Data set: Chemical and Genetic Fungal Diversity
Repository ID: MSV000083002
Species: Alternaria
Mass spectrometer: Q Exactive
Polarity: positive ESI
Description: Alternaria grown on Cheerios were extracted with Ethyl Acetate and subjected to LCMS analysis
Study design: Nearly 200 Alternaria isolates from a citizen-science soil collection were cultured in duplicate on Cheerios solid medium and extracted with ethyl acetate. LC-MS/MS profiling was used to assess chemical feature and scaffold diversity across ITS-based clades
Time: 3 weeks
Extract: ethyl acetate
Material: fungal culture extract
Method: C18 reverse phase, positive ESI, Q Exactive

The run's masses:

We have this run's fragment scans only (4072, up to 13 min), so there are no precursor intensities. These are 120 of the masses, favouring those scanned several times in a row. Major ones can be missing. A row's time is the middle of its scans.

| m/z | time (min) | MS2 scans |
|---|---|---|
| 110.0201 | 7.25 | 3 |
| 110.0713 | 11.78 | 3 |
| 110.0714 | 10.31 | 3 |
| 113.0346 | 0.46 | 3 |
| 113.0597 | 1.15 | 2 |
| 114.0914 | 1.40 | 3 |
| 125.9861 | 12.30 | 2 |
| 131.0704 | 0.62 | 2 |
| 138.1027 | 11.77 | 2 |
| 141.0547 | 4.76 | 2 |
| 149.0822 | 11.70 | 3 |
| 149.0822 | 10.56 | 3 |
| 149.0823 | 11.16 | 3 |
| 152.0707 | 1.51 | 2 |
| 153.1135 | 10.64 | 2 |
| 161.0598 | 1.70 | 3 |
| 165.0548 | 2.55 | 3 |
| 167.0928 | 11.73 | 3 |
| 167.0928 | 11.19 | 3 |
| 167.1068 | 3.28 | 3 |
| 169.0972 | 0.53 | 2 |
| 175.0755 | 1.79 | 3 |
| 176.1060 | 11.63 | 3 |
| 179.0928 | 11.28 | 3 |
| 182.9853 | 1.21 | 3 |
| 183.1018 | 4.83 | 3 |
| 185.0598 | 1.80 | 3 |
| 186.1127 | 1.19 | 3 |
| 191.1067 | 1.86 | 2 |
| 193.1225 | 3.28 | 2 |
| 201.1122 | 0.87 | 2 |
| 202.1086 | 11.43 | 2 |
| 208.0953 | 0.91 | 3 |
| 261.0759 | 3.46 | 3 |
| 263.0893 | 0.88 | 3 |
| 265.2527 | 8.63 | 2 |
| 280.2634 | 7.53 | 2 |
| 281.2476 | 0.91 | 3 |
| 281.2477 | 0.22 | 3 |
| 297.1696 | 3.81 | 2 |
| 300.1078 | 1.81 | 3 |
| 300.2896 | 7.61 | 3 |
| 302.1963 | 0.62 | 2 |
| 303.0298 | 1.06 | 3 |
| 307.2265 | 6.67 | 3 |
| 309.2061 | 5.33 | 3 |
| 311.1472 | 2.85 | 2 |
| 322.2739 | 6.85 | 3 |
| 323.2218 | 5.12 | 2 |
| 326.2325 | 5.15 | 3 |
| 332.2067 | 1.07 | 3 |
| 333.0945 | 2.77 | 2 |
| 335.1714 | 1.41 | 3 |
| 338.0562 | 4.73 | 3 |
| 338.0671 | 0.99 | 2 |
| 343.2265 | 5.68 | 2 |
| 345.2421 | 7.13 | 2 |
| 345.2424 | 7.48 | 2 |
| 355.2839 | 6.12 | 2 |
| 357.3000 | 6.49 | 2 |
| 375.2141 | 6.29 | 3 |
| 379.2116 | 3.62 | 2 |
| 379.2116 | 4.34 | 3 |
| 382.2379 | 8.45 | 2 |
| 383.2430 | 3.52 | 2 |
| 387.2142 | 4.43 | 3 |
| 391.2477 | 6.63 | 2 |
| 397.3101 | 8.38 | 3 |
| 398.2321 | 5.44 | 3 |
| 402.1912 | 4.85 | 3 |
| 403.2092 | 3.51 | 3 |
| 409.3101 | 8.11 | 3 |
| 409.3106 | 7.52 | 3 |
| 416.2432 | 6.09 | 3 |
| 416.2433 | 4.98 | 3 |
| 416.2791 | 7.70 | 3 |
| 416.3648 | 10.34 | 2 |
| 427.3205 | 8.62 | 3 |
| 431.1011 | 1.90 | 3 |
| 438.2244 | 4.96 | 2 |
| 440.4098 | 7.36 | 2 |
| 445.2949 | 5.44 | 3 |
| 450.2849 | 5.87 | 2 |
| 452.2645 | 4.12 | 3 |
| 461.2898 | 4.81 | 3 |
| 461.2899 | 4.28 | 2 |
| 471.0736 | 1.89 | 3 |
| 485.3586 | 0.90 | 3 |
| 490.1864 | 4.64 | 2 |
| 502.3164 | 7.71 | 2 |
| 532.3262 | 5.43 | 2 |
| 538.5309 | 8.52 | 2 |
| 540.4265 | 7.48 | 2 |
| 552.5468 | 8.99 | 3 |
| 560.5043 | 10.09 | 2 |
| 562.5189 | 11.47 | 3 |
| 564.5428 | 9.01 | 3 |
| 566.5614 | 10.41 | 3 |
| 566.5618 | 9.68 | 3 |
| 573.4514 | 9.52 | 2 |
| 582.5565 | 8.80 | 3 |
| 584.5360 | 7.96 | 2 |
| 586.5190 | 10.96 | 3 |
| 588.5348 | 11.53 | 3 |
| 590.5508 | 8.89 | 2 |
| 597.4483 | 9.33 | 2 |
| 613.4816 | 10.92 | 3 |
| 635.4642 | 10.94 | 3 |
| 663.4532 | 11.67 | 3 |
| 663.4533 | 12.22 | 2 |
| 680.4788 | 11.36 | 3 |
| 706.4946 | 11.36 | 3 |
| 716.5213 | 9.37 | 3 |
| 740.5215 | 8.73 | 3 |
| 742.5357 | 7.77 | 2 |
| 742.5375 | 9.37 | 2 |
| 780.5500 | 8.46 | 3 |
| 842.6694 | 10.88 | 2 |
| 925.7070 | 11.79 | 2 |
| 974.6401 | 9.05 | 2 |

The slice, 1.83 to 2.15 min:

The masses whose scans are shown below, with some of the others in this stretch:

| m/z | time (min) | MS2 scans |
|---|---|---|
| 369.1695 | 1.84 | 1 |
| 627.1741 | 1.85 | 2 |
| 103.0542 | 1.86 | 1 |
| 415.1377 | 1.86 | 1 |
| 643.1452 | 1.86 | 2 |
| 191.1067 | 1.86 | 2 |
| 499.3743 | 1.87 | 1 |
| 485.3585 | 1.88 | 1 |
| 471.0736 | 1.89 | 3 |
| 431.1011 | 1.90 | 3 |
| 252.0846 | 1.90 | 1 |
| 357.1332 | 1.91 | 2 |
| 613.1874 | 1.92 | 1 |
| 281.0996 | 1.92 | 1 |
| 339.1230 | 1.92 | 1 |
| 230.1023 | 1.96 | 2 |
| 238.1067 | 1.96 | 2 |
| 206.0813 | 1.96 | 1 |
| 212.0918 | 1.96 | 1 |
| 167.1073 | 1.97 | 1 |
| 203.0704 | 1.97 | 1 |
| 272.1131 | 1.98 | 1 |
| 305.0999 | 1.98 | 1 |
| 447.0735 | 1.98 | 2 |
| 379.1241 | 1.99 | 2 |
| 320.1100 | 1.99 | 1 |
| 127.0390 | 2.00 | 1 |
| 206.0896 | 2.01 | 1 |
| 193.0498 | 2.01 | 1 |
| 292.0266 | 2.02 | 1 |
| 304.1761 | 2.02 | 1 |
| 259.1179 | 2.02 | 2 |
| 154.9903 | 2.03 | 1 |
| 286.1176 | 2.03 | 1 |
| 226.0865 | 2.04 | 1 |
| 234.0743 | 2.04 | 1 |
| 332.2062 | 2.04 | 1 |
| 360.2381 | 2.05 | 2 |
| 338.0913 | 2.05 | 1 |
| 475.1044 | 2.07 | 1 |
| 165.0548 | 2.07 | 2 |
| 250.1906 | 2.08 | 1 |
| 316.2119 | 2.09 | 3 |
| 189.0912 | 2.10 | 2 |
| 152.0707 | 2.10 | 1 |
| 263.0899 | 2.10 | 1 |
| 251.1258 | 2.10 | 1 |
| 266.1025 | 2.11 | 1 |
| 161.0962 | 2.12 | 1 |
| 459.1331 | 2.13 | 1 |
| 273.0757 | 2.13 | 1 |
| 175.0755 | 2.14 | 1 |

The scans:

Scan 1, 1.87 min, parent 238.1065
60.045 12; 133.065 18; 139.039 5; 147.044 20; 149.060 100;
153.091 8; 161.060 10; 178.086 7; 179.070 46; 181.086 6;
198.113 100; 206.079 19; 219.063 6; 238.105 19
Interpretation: Likely formula C12H15NO4 ([M+H]+, ion C12H16NO4+). Class: Carboxylic acids and derivatives. This scan alone may not settle the call.
Peaks:
- m/z 238.105 C12H16NO4+ precursor
- m/z 181.086 C10H13O3+ (C2H3NO lost)
- m/z 179.070 C10H11O3+ (C2H5NO lost)
- m/z 178.086 C10H12NO2+ (C2H4O2 lost)
- m/z 161.060 C10H9O2+ (C2H7NO2 lost)
- m/z 153.091 C9H13O2+ (C3H3NO2 lost)
- m/z 149.060 C9H9O2+ (C3H7NO2 lost)
- m/z 147.044 C9H7O2+ (C3H9NO2 lost)
- m/z 139.039 C7H7O3+ (C5H9NO lost)
- m/z 133.065 C9H9O+
- m/z 60.045 C2H6NO+

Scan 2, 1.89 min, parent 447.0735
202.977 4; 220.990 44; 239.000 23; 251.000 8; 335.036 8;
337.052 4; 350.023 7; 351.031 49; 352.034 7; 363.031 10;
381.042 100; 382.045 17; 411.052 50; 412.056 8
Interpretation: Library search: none. Candidate ion formulas, none certain: C20H16N4NaO5S+ 0.09. Mass differences fit 2 H2O to 411.052.

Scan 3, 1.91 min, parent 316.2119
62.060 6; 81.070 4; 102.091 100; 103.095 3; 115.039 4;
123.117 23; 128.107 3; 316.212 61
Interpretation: Likely formula C16H29NO5 ([M+H]+, ion C16H30NO5+). Class: Fatty Acyls.
Peaks:
- m/z 316.212 C16H30NO5+ precursor
- m/z 123.117 C9H15+
- m/z 102.091 C5H12NO+
- m/z 81.070 C6H9+
- m/z 62.060 C2H8NO+
Chance of each structure for C16H29NO5 [M+H]+:
- COC(=O)CCC(=O)OCCN1C(C)(C)CC(O)CC1(C)C (11%)
- CC1(C)CC(OC(=O)CCCC(=O)O)CC(C)(C)N1CCO (in silico) (3%)
- COC(=O)CCC(=O)OC1CC(C)(C)N(CCO)C(C)(C)C1 (in silico) (3%)
- other (83%)

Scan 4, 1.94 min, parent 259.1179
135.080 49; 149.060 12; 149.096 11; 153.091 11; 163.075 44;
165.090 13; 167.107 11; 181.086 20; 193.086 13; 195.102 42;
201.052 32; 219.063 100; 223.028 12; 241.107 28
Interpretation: Likely formula C12H18O6 ([M+H]+, ion C12H19O6+).
Peaks:
- m/z 241.107 C12H17O5+ (H2O lost)
- m/z 195.102 C11H15O3+ (CH2O2 + H2O lost)
- m/z 193.086 C11H13O3+
- m/z 181.086 C10H13O3+ (C2H6O3 lost)
- m/z 167.107 C10H15O2+ (C2H4O4 lost)
- m/z 165.090 C10H13O2+ (C2H6O4 lost)
- m/z 163.075 C10H11O2+
- m/z 153.091 C9H13O2+
- m/z 149.096 C10H13O+
- m/z 149.060 C9H9O2+
- m/z 135.080 C9H11O+

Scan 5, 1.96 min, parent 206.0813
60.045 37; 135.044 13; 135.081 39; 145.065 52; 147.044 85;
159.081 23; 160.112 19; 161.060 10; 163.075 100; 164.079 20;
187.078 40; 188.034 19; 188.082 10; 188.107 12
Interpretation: The ion is C11H12NO3+.
Peaks:
- m/z 163.075 C10H11O2+ (HNCO lost)
- m/z 161.060 C10H9O2+ (CH3NO lost)
- m/z 147.044 C9H7O2+ (C2H5NO lost)
- m/z 145.065 C10H9O+ (CH3NO2 lost)
- m/z 135.081 C9H11O+ (C2HNO2 lost)
- m/z 135.044 C8H7O2+ (C3H5NO lost)
- m/z 60.045 C2H6NO+

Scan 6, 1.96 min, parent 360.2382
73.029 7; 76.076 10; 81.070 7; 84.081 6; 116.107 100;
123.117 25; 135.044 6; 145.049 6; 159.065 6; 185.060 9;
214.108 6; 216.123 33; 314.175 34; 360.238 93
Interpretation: Likely formula C18H33NO6 ([M+H]+, ion C18H34NO6+).
Peaks:
- m/z 360.238 C18H34NO6+ precursor
- m/z 216.123 C10H18NO4+
- m/z 214.108 C10H16NO4+
- m/z 185.060 C12H9O2+
- m/z 159.065 C7H11O4+
- m/z 145.049 C6H9O4+
- m/z 135.044 C8H7O2+
- m/z 123.117 C9H15+
- m/z 116.107 C6H14NO+
- m/z 84.081 C5H10N+
- m/z 81.070 C6H9+
- m/z 76.076 C3H10NO+
- m/z 73.029 C3H5O2+

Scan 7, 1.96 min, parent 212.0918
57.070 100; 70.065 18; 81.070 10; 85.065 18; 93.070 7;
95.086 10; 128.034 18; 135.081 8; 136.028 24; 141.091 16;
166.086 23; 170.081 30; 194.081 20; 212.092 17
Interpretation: Likely formula C10H13NO4 ([M+H]+, ion C10H14NO4+).
Peaks:
- m/z 212.092 C10H14NO4+ precursor
- m/z 194.081 C10H12NO3+ (H2O lost)
- m/z 170.081 C8H12NO3+ (C2H2O lost)
- m/z 166.086 C9H12NO2+ (CH2O2 lost)
- m/z 141.091 C8H13O2+ (C2HNO2 lost)
- m/z 135.081 C9H11O+ (CH3NO3 lost)
- m/z 128.034 C5H6NO3+ (C5H8O lost)
- m/z 95.086 C7H11+
- m/z 93.070 C7H9+
- m/z 85.065 C5H9O+
- m/z 81.070 C6H9+
- m/z 70.065 C4H8N+
- m/z 57.070 C4H9+

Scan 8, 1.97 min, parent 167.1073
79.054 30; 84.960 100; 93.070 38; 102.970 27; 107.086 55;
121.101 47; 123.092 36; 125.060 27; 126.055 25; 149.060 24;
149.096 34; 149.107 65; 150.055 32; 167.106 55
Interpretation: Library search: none. Formula: undetermined. Mass differences fit H2O to 149.096, C3H6 to 125.060, C2H4O2 to 107.086. Small ions: 149.096 C10H13O+, 125.060 C7H9O2+, 107.086 C8H11+, 93.070 C7H9+, 79.054 C6H7+.

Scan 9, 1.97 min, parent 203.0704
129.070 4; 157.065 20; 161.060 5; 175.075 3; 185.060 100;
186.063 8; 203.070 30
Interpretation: The ion is C12H11O3+.
Peaks:
- m/z 203.070 C12H11O3+ precursor
- m/z 185.060 C12H9O2+ (H2O lost)
- m/z 161.060 C10H9O2+ (C2H2O lost)
- m/z 157.065 C11H9O+ (CH2O2 lost)

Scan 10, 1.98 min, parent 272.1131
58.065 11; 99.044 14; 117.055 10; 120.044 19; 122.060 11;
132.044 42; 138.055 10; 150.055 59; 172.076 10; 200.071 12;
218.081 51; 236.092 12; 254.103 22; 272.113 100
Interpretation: [M+H]+ of C12H17NO6, probably O=C(O)c1ccccc1NCC(O)C(O)C(O)CO. Class: Benzene and substituted derivatives.
Peaks:
- m/z 272.113 C12H18NO6+ precursor
- m/z 254.103 C12H16NO5+ (H2O lost)
- m/z 236.092 C12H14NO4+ (2 H2O lost)
- m/z 218.081 C12H12NO3+ (3 H2O lost)
- m/z 200.071 C12H10NO2+
- m/z 172.076 C11H10NO+
- m/z 150.055 C8H8NO2+ (*CNc1ccccc1C(=O)O)
- m/z 138.055 C7H8NO2+ (*Nc1ccccc1C(=O)O)
- m/z 132.044 C8H6NO+
- m/z 122.060 C7H8NO+
- m/z 120.044 C7H6NO+
- m/z 117.055 C5H9O3+
- m/z 99.044 C5H7O2+
- m/z 58.065 C3H8N+
Chance of each structure for C12H17NO6 [M+H]+:
- O=C(O)c1ccccc1NCC(O)C(O)C(O)CO (70%)
- other (30%)

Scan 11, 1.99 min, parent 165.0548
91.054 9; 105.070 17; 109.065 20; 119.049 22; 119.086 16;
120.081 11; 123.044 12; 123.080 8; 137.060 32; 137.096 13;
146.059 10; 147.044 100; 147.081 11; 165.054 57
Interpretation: Formula C9H8O3 ([M+H]+), rings plus double bonds: 6. No structure assigned.
Peaks:
- m/z 165.054 C9H9O3+ precursor
- m/z 147.044 C9H7O2+ (H2O lost)
- m/z 137.060 C8H9O2+ (CO lost)
- m/z 123.044 C7H7O2+ (C2H2O lost)
- m/z 119.049 C8H7O+ (CH2O2 lost)
- m/z 109.065 C7H9O+ (C2O2 lost)
- m/z 91.054 C7H7+ (C2H2O3 lost)

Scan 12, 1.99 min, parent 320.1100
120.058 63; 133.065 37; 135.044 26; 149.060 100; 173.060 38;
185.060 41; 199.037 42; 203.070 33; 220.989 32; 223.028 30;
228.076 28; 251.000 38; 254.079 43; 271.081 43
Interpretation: Likely formula C14H19NO6 ([M+Na]+, ion C14H19NNaO6+). This scan alone may not settle the call.
Peaks:
- m/z 228.076 C12H13NaO3+•
- m/z 203.070 C12H11O3+
- m/z 199.037 C10H8NaO3+
- m/z 185.060 C12H9O2+
- m/z 173.060 C11H9O2+
- m/z 149.060 C9H9O2+
- m/z 135.044 C8H7O2+
- m/z 133.065 C9H9O+
- m/z 120.058 C8H8O+•

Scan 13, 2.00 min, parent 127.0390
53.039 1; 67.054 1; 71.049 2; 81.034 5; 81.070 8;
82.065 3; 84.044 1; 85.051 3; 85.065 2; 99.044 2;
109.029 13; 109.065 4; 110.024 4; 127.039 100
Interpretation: The ion is C6H7O3+.

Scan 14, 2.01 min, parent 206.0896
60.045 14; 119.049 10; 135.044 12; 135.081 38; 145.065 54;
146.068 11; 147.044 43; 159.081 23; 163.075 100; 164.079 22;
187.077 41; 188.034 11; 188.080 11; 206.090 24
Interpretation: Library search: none. Formula: undetermined. Small ions: 60.045 C2H6NO+.

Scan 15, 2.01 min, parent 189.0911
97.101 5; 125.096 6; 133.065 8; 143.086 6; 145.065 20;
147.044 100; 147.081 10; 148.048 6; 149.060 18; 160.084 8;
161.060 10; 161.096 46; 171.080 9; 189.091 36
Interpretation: The ion is C12H13O2+.
Peaks:
- m/z 189.091 C12H13O2+ precursor
- m/z 171.080 C12H11O+ (H2O lost)
- m/z 161.096 C11H13O+ (CO lost)
- m/z 161.060 C10H9O2+ (C2H4 lost)
- m/z 149.060 C9H9O2+ (C3H4 lost)
- m/z 147.081 C10H11O+ (C2H2O lost)
- m/z 147.044 C9H7O2+ (C3H6 lost)
- m/z 145.065 C10H9O+ (C2H4O lost)
- m/z 143.086 C11H11+ (CH2O2 lost)
- m/z 133.065 C9H9O+ (C3H4O lost)

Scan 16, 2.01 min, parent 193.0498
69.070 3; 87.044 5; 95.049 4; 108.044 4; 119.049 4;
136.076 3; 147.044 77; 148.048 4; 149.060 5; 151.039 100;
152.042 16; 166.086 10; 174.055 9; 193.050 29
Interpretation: Likely formula C10H8O4 ([M+H]+, ion C10H9O4+).
Peaks:
- m/z 193.050 C10H9O4+ precursor
- m/z 151.039 C8H7O3+ (C2H2O lost)
- m/z 149.060 C9H9O2+ (CO2 lost)
- m/z 147.044 C9H7O2+ (CH2O2 lost)

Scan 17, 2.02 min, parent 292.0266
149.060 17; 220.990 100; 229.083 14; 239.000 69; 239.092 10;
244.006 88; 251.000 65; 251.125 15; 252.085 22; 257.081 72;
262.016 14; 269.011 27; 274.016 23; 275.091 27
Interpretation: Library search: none. Formula: undetermined. Mass differences fit H2O to 274.016, CH2O to 262.016.

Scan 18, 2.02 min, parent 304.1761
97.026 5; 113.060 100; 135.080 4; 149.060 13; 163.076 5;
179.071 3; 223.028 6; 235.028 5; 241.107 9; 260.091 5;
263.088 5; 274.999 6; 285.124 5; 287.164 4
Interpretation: [M+NH4]+ of C14H22O6, probably C=C(C)C(=O)OCCOCCOCCOC(=O)C(=C)C. This scan alone may not settle the call.
Peaks:
- m/z 241.107 C12H17O5+
- m/z 163.076 C10H11O2+
- m/z 149.060 C9H9O2+
- m/z 135.080 C9H11O+
- m/z 113.060 C6H9O2+ (*CCOC(=O)C(=C)C)
Chance of each structure for C14H22O6 [M+NH4]+:
- C=C(C)C(=O)OCCOCCOCCOC(=O)C(=C)C (71%)
- other (29%)

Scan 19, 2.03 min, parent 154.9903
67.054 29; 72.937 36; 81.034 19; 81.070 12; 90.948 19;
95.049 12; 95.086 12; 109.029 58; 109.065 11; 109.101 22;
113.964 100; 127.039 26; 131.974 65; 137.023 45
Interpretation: Probably not a sample metabolite as such: iron adduct ion, FeC4H7N2O+.

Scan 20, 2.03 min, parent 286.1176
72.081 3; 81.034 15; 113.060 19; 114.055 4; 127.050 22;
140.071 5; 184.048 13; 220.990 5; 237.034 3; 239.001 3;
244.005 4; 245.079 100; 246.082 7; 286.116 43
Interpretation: Best ion formula, uncertain: C15H16N3O3+. This scan alone may not settle the call.

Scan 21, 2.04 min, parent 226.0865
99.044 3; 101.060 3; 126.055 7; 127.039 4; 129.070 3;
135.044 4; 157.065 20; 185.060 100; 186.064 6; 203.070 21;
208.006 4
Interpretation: Best ion formula, uncertain: C14H12NO2+.
Peaks:
- m/z 185.060 C12H9O2+ (C2H3N lost)
- m/z 157.065 C11H9O+ (C3H3NO lost)
- m/z 135.044 C8H7O2+ (C6H5N lost)
- m/z 126.055 C6H8NO2+

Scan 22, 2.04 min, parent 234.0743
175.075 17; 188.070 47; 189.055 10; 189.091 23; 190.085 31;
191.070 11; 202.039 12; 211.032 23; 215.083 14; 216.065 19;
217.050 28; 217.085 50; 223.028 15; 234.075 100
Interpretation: Elutes with scan 7, and together they fit one molecule, C10H13NO4, as [M+H]+ there and [M+Na]+ here. So this ion is probably C10H13NNaO4+.

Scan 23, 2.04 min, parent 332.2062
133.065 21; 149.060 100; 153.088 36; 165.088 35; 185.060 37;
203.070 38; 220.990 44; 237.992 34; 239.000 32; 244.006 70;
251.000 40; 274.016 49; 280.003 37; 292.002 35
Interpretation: Best ion formula, uncertain: C16H30NO6+. This scan alone may not settle the call. Much of the strong signal is not assigned to this ion.

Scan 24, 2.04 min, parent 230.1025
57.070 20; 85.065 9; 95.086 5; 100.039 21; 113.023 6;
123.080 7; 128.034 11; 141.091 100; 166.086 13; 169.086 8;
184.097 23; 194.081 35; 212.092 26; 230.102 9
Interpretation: Likely formula C10H15NO5 ([M+H]+, ion C10H16NO5+).
Peaks:
- m/z 230.102 C10H16NO5+ precursor
- m/z 212.092 C10H14NO4+ (H2O lost)
- m/z 194.081 C10H12NO3+ (2 H2O lost)
- m/z 184.097 C9H14NO3+ (CH2O2 lost)
- m/z 169.086 C9H13O3+ (CH3NO2 lost)
- m/z 166.086 C9H12NO2+ (CH2O2 + H2O lost)
- m/z 141.091 C8H13O2+ (C2H3NO3 lost)
- m/z 128.034 C5H6NO3+
- m/z 123.080 C8H11O+
- m/z 113.023 C5H5O3+
- m/z 100.039 C4H6NO2+
- m/z 95.086 C7H11+
- m/z 85.065 C5H9O+
- m/z 57.070 C4H9+

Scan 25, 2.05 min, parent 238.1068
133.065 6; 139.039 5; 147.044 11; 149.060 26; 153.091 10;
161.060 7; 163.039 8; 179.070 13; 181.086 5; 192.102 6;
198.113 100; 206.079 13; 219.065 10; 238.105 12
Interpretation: Likely formula C12H15NO4 ([M+H]+, ion C12H16NO4+). This scan alone may not settle the call.
Peaks:
- m/z 238.105 C12H16NO4+ precursor
- m/z 192.102 C11H14NO2+ (CH2O2 lost)
- m/z 181.086 C10H13O3+ (C2H3NO lost)
- m/z 179.070 C10H11O3+ (C2H5NO lost)
- m/z 163.039 C9H7O3+ (C3H9NO lost)
- m/z 161.060 C10H9O2+ (C2H7NO2 lost)
- m/z 153.091 C9H13O2+ (C3H3NO2 lost)
- m/z 149.060 C9H9O2+ (C3H7NO2 lost)
- m/z 147.044 C9H7O2+ (C3H9NO2 lost)
- m/z 139.039 C7H7O3+ (C5H9NO lost)
- m/z 133.065 C9H9O+

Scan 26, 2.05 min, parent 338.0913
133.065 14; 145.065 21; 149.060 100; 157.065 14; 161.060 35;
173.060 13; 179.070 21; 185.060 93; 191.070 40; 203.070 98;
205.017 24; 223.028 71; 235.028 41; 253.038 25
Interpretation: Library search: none. Formula: undetermined.

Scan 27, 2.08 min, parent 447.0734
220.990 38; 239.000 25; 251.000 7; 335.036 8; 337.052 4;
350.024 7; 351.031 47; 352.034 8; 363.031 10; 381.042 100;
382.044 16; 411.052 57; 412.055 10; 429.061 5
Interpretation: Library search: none. Formula: undetermined. Mass differences fit 2 H2O to 411.052.

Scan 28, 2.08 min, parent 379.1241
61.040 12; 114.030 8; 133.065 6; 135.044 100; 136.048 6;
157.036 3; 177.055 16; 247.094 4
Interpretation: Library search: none. Candidate ion formulas, none certain: C12H25N2NaO8P+ 0.15.

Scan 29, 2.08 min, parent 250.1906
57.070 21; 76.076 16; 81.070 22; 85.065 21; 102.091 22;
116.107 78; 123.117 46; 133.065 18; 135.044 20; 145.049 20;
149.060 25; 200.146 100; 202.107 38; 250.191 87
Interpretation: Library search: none. Formula: undetermined. Small ions: 123.117 C9H15+, 116.107 C6H14NO+, 102.091 C5H12NO+, 85.065 C5H9O+, 81.070 C6H9+, 76.076 C3H10NO+, 57.070 C4H9+.

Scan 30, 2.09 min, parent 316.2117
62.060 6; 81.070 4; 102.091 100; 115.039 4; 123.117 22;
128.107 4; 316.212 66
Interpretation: Likely formula C16H29NO5 ([M+H]+, ion C16H30NO5+). Class: Fatty Acyls.
Peaks:
- m/z 316.212 C16H30NO5+ precursor
- m/z 123.117 C9H15+
- m/z 102.091 C5H12NO+
- m/z 81.070 C6H9+
- m/z 62.060 C2H8NO+
Chance of each structure for C16H29NO5 [M+H]+:
- COC(=O)CCC(=O)OCCN1C(C)(C)CC(O)CC1(C)C (11%)
- CC1(C)CC(OC(=O)CCCC(=O)O)CC(C)(C)N1CCO (in silico) (3%)
- COC(=O)CCC(=O)OC1CC(C)(C)N(CCO)C(C)(C)C1 (in silico) (3%)
- other (83%)

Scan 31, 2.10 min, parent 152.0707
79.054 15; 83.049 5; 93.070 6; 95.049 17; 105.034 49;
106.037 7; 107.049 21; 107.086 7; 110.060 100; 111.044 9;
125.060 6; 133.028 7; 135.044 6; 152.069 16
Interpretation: The ion is C8H10NO2+.
Peaks:
- m/z 152.069 C8H10NO2+ precursor
- m/z 135.044 C8H7O2+ (NH3 lost)
- m/z 125.060 C7H9O2+ (HCN lost)
- m/z 111.044 C6H7O2+ (C2H3N lost)
- m/z 110.060 C6H8NO+ (C2H2O lost)
- m/z 107.049 C7H7O+ (CH3NO lost)
- m/z 105.034 C7H5O+ (CH5NO lost)
- m/z 95.049 C6H7O+ (C2H3NO lost)
- m/z 93.070 C7H9+ (CHNO2 lost)
- m/z 83.049 C5H7O+ (C3H3NO lost)
- m/z 79.054 C6H7+ (C2H3NO2 lost)

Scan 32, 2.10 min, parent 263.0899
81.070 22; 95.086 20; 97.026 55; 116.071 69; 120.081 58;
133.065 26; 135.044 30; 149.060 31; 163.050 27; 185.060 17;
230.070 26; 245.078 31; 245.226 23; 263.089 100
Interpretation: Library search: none. Formula: undetermined. Small ions: 120.081 C8H10N+, 116.071 C5H10NO2+, 95.086 C7H11+, 81.070 C6H9+.

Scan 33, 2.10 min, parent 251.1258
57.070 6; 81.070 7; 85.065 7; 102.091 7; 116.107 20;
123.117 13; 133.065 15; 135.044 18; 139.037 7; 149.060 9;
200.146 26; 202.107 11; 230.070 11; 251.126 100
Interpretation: Best ion formula, uncertain: C12H20NaO4+. Another ion of the same compound would help confirm this.

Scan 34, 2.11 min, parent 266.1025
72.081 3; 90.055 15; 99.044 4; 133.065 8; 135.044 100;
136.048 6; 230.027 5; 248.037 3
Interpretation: Likely formula C13H15NO5 ([M+H]+, ion C13H16NO5+). Class: Carboxylic acids and derivatives.
Peaks:
- m/z 135.044 C8H7O2+
- m/z 133.065 C9H9O+
- m/z 99.044 C5H7O2+
- m/z 90.055 C3H8NO2+

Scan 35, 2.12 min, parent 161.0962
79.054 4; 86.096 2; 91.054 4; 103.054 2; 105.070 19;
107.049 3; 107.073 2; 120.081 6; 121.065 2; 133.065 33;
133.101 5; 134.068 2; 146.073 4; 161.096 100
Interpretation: Level 4: C11H13O+.
Peaks:
- m/z 161.096 C11H13O+ precursor
- m/z 146.073 C10H10O+•
- m/z 133.101 C10H13+ (CO lost)
- m/z 133.065 C9H9O+ (C2H4 lost)
- m/z 121.065 C8H9O+ (C3H4 lost)
- m/z 107.049 C7H7O+ (C4H6 lost)
- m/z 105.070 C8H9+ (C3H4O lost)
- m/z 103.054 C8H7+ (C3H6O lost)
- m/z 91.054 C7H7+ (C4H6O lost)
- m/z 79.054 C6H7+ (C5H6O lost)

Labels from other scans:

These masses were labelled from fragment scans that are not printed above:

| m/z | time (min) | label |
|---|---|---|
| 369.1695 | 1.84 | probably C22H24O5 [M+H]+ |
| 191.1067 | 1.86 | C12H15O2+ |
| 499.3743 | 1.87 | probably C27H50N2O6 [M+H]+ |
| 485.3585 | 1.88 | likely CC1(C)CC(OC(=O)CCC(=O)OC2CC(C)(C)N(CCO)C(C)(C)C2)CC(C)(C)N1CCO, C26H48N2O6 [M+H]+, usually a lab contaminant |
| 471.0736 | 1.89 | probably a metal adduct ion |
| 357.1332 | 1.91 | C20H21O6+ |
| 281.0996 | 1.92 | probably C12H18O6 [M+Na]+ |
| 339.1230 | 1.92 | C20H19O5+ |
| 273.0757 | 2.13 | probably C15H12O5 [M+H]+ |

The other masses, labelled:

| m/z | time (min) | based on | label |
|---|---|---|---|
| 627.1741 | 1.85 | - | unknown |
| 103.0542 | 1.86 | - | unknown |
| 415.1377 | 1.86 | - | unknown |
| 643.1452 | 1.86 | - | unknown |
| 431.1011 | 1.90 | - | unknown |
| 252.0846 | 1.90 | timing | probably [M+Na]+ of the molecule that gives 230.1023 (C10H15NO5) |
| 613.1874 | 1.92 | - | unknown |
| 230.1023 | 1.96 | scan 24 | probably C10H15NO5 [M+H]+ |
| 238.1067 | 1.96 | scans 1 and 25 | probably C12H15NO4 [M+H]+ |
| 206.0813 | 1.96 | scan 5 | C11H12NO3+ |
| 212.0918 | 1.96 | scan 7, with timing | probably [M+H-H2O]+ of the molecule that gives 230.1023 (C10H15NO5) |
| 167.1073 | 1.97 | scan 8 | unknown |
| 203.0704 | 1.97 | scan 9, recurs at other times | C12H11O3+ (perhaps background, or a peak's tail) |
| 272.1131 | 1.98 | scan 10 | likely O=C(O)c1ccccc1NCC(O)C(O)C(O)CO, C12H17NO6 [M+H]+ |
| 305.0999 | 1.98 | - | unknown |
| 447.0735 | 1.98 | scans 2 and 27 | unknown |
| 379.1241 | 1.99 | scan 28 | unknown |
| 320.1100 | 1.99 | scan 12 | probably C14H19NO6 [M+Na]+ |
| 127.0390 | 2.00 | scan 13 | probably C6H7O3+ |
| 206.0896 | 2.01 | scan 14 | unknown |
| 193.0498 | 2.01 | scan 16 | probably C10H8O4 [M+H]+ |
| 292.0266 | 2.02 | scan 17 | unknown |
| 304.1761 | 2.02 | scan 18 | likely C=C(C)C(=O)OCCOCCOCCOC(=O)C(=C)C, C14H22O6 [M+NH4]+, usually a lab contaminant |
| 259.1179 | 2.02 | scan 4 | probably C12H18O6 [M+H]+ |
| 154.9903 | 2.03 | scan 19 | probably an iron adduct ion |
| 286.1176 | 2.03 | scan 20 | tentatively C15H16N3O3+ |
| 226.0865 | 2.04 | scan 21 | tentatively C14H12NO2+ |
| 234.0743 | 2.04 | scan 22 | tentatively C10H13NNaO4+ |
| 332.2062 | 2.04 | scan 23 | tentatively C16H30NO6+ (the spectrum may be mixed) |
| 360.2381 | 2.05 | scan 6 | probably C18H33NO6 [M+H]+ |
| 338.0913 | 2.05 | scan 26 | unknown |
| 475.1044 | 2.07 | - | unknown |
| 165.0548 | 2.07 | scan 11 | probably C9H8O3 [M+H]+ |
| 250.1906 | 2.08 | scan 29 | unknown |
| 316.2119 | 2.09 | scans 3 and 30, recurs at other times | probably C16H29NO5 [M+H]+ (perhaps background, or a peak's tail) |
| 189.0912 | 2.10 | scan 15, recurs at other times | C12H13O2+ (perhaps background, or a peak's tail) |
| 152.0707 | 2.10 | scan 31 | C8H10NO2+ |
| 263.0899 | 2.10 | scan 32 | unknown |
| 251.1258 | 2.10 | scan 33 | tentatively C12H20NaO4+ |
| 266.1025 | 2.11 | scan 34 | probably C13H15NO5 [M+H]+ |
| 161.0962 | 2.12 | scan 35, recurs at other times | C11H13O+ (perhaps background, or a peak's tail) |
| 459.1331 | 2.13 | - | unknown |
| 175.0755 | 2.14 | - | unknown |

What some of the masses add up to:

- At 1.96 min, 3 masses probably come from one molecule, C10H15NO5: 230.1023 [M+H]+, 252.0846 [M+Na]+ and 212.0918 [M+H-H2O]+.